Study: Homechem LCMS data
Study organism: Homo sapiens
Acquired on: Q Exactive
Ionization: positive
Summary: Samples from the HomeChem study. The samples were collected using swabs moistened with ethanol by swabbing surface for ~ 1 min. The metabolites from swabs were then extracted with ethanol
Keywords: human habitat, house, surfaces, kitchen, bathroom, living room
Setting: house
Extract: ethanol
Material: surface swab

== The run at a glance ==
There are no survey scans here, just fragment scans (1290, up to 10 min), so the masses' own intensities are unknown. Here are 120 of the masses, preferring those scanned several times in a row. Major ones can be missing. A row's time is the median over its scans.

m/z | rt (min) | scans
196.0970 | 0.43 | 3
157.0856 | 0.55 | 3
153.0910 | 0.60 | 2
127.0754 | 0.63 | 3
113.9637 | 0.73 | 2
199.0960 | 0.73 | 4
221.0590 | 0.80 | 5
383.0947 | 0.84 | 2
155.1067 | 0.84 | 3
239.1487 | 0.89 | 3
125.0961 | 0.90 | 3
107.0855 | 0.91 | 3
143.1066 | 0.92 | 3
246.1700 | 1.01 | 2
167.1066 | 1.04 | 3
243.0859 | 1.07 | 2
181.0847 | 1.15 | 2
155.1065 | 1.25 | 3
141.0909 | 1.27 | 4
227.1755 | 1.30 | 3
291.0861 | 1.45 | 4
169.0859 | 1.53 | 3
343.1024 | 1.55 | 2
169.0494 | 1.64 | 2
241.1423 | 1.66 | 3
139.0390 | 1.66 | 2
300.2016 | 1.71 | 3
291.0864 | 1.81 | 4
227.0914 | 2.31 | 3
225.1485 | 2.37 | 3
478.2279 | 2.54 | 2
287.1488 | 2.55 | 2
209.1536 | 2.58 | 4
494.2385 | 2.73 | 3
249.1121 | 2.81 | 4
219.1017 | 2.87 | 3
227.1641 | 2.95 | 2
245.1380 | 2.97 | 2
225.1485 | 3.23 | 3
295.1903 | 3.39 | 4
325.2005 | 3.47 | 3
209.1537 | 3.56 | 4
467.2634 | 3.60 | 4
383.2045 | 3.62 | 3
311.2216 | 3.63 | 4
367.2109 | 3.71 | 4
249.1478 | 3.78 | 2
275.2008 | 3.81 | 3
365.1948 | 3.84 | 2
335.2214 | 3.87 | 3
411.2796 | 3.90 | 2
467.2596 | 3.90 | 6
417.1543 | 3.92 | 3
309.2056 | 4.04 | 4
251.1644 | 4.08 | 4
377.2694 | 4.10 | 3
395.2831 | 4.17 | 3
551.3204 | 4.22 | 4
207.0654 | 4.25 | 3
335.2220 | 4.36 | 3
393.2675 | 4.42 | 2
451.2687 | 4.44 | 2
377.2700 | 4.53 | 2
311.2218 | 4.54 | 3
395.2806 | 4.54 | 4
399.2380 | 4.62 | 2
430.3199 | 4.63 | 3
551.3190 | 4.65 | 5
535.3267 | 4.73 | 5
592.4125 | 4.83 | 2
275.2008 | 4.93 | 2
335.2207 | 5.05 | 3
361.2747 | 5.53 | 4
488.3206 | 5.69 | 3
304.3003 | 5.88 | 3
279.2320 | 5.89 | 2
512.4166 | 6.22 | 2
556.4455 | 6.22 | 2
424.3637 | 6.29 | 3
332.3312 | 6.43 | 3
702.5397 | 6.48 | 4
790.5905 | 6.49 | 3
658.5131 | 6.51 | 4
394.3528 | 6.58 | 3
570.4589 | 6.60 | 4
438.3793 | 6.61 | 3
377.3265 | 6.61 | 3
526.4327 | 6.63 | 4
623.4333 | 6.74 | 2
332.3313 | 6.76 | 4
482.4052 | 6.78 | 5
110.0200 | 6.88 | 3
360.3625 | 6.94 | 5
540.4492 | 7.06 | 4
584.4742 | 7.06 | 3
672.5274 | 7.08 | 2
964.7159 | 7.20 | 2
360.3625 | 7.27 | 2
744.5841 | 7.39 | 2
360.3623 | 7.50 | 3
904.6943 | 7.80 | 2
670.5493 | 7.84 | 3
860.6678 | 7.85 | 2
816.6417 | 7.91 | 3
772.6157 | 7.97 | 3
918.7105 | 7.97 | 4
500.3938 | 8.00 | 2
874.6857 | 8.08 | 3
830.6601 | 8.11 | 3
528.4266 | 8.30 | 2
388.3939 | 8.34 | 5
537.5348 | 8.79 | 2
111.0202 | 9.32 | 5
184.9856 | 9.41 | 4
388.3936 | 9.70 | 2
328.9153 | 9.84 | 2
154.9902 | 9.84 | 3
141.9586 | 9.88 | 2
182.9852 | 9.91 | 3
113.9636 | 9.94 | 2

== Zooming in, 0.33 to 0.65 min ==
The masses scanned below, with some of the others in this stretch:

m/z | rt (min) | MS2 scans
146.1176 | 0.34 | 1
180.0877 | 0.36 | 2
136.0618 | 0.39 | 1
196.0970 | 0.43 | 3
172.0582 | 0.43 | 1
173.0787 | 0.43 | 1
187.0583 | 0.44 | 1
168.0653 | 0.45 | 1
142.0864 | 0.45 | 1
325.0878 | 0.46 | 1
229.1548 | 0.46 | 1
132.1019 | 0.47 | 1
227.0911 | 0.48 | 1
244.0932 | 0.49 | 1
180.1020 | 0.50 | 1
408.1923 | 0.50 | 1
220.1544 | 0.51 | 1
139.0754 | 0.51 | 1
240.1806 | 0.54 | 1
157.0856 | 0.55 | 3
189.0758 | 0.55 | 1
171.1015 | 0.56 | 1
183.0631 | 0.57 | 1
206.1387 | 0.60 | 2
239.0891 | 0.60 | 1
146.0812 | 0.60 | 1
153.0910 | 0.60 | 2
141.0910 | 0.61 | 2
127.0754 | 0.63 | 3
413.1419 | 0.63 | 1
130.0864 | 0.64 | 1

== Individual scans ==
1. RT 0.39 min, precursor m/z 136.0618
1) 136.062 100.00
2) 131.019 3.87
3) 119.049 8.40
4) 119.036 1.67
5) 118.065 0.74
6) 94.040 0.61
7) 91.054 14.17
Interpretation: Ion formula C5H6N5+; adduct and structure open.

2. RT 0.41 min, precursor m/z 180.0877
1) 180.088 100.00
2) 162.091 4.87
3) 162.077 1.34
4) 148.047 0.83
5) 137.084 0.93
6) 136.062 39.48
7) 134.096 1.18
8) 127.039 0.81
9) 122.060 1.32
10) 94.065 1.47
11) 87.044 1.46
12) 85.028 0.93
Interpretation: Tentative composition C7H10N5O+. (p = 0.61).
Peak assignments:
  180.088 C7H10N5O+ (precursor)
  136.062 C5H6N5+ loss of C2H4O
Possible structures for C7H9N5O [M+H]+ (probability):
  2-(6-aminopurin-9-yl)ethanol, Nc1ncnc2c1ncn2CCO (0.29)
  2-(6-imino-7H-purin-1-yl)ethanol, N=c1c2[nH]cnc2ncn1CCO (0.11)
  something else (0.60)

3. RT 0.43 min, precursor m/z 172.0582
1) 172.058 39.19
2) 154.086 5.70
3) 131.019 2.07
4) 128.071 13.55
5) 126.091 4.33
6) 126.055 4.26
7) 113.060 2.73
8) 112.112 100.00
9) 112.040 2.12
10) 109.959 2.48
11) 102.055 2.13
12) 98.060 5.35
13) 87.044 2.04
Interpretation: Ion formula C5H11NNaO4+; adduct and structure open. This ion alone may not settle the call.

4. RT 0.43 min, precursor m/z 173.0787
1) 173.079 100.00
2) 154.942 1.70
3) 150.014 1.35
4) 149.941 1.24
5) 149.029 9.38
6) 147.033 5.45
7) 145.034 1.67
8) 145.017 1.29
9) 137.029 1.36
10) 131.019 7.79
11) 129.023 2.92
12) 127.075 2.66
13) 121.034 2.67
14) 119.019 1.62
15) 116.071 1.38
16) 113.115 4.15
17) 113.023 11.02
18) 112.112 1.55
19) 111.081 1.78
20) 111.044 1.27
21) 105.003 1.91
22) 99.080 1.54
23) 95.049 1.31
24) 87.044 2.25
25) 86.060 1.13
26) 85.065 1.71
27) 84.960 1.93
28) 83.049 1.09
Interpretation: Tentative composition C6H14NaO4+. This ion alone may not settle the call.

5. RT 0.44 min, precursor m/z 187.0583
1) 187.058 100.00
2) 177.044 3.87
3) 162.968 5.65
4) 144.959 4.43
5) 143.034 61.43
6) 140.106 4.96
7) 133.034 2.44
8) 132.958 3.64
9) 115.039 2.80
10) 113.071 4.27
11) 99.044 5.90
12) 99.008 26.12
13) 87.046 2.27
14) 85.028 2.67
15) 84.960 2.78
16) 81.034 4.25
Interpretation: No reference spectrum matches. Formula: undetermined. Small ions: 143.034 C6H7O4+, 113.071 C5H9N2O+, 99.008 C4H3O3+.

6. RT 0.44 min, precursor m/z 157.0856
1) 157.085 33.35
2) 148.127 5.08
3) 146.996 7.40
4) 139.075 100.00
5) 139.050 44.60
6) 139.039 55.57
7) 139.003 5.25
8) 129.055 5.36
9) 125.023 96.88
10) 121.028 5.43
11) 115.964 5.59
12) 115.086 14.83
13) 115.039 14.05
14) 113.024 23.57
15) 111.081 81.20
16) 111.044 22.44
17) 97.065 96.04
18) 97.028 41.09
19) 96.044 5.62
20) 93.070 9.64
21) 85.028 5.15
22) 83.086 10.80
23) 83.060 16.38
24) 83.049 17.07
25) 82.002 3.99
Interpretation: Ion C8H13O3+, likely [M+H]+ of C8H12O3; structure open. (p = 0.80).
Peak assignments:
  157.085 C8H13O3+ (precursor)
  139.075 C8H11O2+ loss of H2O
  129.055 C6H9O3+ loss of C2H4
  115.039 C5H7O3+ loss of C3H6
  113.024 C5H5O3+ loss of C3H8
  111.081 C7H11O+ loss of CH2O2
  111.044 C6H7O2+ loss of C2H6O
  97.065 C6H9O+ loss of C2H4O2
  97.028 C5H5O2+ loss of C3H8O
  93.070 C7H9+ loss of CH2O2 + H2O
  85.028 C4H5O2+ loss of C4H8O
  83.086 C6H11+ loss of C2H2O3
  83.049 C5H7O+ loss of C3H6O2

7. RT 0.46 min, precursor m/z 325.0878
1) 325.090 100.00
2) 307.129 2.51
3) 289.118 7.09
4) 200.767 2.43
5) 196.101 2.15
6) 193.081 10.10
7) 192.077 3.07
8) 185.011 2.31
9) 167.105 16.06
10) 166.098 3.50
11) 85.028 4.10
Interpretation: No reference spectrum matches. Formula: undetermined. Small ions: 85.028 C4H5O2+.

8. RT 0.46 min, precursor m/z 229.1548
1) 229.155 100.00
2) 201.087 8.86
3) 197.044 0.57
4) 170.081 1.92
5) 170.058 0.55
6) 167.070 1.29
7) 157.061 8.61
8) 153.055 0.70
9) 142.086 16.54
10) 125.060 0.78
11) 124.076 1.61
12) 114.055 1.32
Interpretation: Tentative composition C11H21N2O3+. (p = 0.50).
Peak assignments:
  229.155 C11H21N2O3+ (precursor)
  170.081 C8H12NO3+ loss of C3H9N
  157.061 C6H9N2O3+ loss of C5H12
  142.086 C7H12NO2+ loss of C4H9NO
  125.060 C7H9O2+
  124.076 C7H10NO+
  114.055 C5H8NO2+

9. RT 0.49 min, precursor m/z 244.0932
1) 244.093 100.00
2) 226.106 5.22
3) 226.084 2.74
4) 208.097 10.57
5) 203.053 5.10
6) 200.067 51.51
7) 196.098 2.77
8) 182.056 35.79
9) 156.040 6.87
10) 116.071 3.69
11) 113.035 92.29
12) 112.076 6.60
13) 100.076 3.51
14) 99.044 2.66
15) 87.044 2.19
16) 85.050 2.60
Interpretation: Tentative composition C9H14N3O5+. This scan alone may not settle the call. (p = 0.75).
Peak assignments:
  244.093 C9H14N3O5+ (precursor)
  200.067 C7H10N3O4+ loss of C2H4O
  182.056 C7H8N3O3+ loss of C2H6O2
  156.040 C5H6N3O3+ loss of C4H8O2
  113.035 C4H5N2O2+
  112.076 C6H10NO+

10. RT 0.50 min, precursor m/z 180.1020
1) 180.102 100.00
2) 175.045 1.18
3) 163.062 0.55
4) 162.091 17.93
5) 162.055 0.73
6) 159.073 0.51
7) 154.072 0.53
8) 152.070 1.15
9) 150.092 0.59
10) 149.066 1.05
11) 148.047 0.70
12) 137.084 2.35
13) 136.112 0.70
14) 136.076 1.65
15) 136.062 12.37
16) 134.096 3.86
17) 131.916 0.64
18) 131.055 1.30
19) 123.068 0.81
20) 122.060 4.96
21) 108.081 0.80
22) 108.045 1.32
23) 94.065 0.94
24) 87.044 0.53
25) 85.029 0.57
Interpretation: Ion C10H14NO2+, likely [M+H]+ of C10H13NO2; structure open. (p = 0.75).
Peak assignments:
  180.102 C10H14NO2+ (precursor)
  162.091 C10H12NO+ loss of H2O
  152.070 C8H10NO2+ loss of C2H4
  137.084 C8H11NO+•
  136.076 C8H10NO+ loss of C2H4O
  134.096 C9H12N+ loss of CH2O2
  122.060 C7H8NO+ loss of C3H6O
  108.081 C7H10N+ loss of C3H4O2
  108.045 C6H6NO+ loss of C4H8O
  94.065 C6H8N+ loss of C4H6O2
Possible structures for C10H13NO2 [M+H]+ (probability):
  Maltoxazine, O=C1CCC2=C1N1CCCC1OC2 (0.06)
  CC(O)=C1CC(=O)C2=C1CCCN2 (0.04)
  something else (0.90)

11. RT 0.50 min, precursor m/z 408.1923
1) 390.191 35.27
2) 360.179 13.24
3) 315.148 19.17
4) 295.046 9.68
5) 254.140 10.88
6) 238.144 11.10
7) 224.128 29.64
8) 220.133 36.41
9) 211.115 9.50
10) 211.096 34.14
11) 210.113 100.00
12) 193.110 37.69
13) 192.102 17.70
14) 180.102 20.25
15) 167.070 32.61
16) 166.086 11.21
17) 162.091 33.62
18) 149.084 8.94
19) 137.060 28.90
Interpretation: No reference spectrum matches. Candidate ion formulas, none certain: C23H26N3O4+ 0.48.

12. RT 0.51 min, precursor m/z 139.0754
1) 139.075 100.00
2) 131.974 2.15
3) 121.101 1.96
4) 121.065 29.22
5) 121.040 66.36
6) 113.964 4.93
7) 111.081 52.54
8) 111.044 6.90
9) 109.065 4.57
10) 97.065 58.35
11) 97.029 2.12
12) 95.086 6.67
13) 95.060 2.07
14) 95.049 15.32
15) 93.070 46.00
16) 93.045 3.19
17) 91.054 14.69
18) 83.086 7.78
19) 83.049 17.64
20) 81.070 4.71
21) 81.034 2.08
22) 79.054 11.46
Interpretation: Elutes with scan 6, and together they fit one molecule, C8H12O3, as [M+H]+ there and [M+H-H2O]+ here. So this ion is probably C8H11O2+.
Peak assignments:
  139.075 C8H11O2+ (precursor)
  121.065 C8H9O+ loss of H2O
  111.081 C7H11O+ loss of CO
  111.044 C6H7O2+ loss of C2H4
  109.065 C7H9O+ loss of CH2O
  97.065 C6H9O+ loss of C2H2O
  95.086 C7H11+ loss of CO2
  95.049 C6H7O+ loss of C2H4O
  93.070 C7H9+ loss of CH2O2
  91.054 C7H7+ loss of CH4O2
  83.086 C6H11+ loss of C2O2
  83.049 C5H7O+ loss of C3H4O
  81.070 C6H9+ loss of C2H2O2
  79.054 C6H7+ loss of C2H4O2

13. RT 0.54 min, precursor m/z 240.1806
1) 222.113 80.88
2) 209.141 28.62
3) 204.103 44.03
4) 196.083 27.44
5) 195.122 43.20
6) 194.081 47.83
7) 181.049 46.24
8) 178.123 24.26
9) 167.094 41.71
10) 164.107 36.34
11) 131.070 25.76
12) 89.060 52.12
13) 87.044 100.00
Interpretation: Tentative composition C10H26NO5+.

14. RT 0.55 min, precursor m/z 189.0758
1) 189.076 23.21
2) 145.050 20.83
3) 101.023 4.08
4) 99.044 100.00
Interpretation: Tentative composition C8H13O5+. (p = 0.76).
Peak assignments:
  189.076 C8H13O5+ (precursor)
  145.050 C6H9O4+ loss of C2H4O
  101.023 C4H5O3+ loss of C4H8O2
  99.044 C5H7O2+ loss of C3H6O3

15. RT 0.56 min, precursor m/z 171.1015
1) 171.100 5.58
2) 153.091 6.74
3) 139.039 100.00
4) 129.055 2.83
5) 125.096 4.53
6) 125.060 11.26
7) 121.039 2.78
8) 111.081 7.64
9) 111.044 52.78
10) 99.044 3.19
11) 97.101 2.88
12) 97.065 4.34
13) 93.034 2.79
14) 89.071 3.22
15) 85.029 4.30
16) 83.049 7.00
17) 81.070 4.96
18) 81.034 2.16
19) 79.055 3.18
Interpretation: Ion C9H15O3+, likely [M+H]+ of C9H14O3; structure open. Much of the strong signal is not assigned to this ion.

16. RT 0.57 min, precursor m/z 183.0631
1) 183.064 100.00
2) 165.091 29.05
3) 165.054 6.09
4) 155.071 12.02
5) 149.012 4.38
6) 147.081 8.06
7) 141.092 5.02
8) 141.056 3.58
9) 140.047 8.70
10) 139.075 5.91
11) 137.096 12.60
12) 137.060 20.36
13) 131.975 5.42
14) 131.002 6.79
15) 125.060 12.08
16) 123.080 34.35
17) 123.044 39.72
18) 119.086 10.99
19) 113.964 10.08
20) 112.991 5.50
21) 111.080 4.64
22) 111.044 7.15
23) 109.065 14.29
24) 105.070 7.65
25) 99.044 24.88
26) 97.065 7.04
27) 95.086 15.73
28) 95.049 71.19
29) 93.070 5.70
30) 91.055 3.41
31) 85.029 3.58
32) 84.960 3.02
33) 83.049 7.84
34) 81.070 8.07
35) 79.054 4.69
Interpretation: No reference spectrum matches. Formula: undetermined. Small ions: 111.080 C7H11O+, 99.044 C5H7O2+, 97.065 C6H9O+, 85.029 C4H5O2+, 83.049 C5H7O+, 81.070 C6H9+.

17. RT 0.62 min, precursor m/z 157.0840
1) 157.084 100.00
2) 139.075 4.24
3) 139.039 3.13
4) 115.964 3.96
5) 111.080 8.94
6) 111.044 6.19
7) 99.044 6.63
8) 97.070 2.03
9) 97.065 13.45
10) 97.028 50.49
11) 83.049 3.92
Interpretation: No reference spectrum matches. Formula: undetermined. Small ions: 111.080 C7H11O+, 111.044 C6H7O2+, 99.044 C5H7O2+, 97.065 C6H9O+, 97.028 C5H5O2+, 83.049 C5H7O+.

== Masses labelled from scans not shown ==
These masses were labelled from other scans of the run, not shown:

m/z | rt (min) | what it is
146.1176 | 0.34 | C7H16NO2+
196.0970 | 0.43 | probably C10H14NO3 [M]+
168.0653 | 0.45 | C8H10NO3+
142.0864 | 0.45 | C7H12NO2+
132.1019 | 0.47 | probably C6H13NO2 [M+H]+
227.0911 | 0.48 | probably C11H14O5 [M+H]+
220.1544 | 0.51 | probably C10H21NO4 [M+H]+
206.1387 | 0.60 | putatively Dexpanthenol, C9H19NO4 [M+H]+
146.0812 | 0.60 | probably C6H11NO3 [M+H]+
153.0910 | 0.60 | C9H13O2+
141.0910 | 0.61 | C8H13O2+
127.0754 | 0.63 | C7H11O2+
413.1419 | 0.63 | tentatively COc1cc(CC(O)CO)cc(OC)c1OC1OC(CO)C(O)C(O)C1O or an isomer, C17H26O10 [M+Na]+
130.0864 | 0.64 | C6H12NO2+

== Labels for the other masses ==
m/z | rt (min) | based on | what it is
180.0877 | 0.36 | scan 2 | tentatively C7H10N5O+
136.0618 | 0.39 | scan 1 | probably C5H6N5+
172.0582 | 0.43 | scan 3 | probably C5H11NNaO4+
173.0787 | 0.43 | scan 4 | tentatively C6H14NaO4+
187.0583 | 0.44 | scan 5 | unknown
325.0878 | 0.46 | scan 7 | unknown
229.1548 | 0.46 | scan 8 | tentatively C11H21N2O3+
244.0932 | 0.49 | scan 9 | tentatively C9H14N3O5+
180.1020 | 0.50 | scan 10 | probably C10H13NO2 [M+H]+
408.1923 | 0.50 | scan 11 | unknown
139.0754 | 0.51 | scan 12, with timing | probably [M+H-H2O]+ of the molecule that gives 157.0856 (C8H12O3)
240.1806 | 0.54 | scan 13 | tentatively C10H26NO5+
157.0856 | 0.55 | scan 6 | probably C8H12O3 [M+H]+
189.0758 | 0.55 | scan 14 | tentatively C8H13O5+
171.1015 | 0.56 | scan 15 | probably C9H14O3 [M+H]+ (the spectrum may be mixed)
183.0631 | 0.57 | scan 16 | unknown
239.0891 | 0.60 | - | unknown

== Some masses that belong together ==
- At 0.55 min, 2 masses probably come from one molecule, C8H12O3: 157.0856 [M+H]+ and 139.0754 [M+H-H2O]+.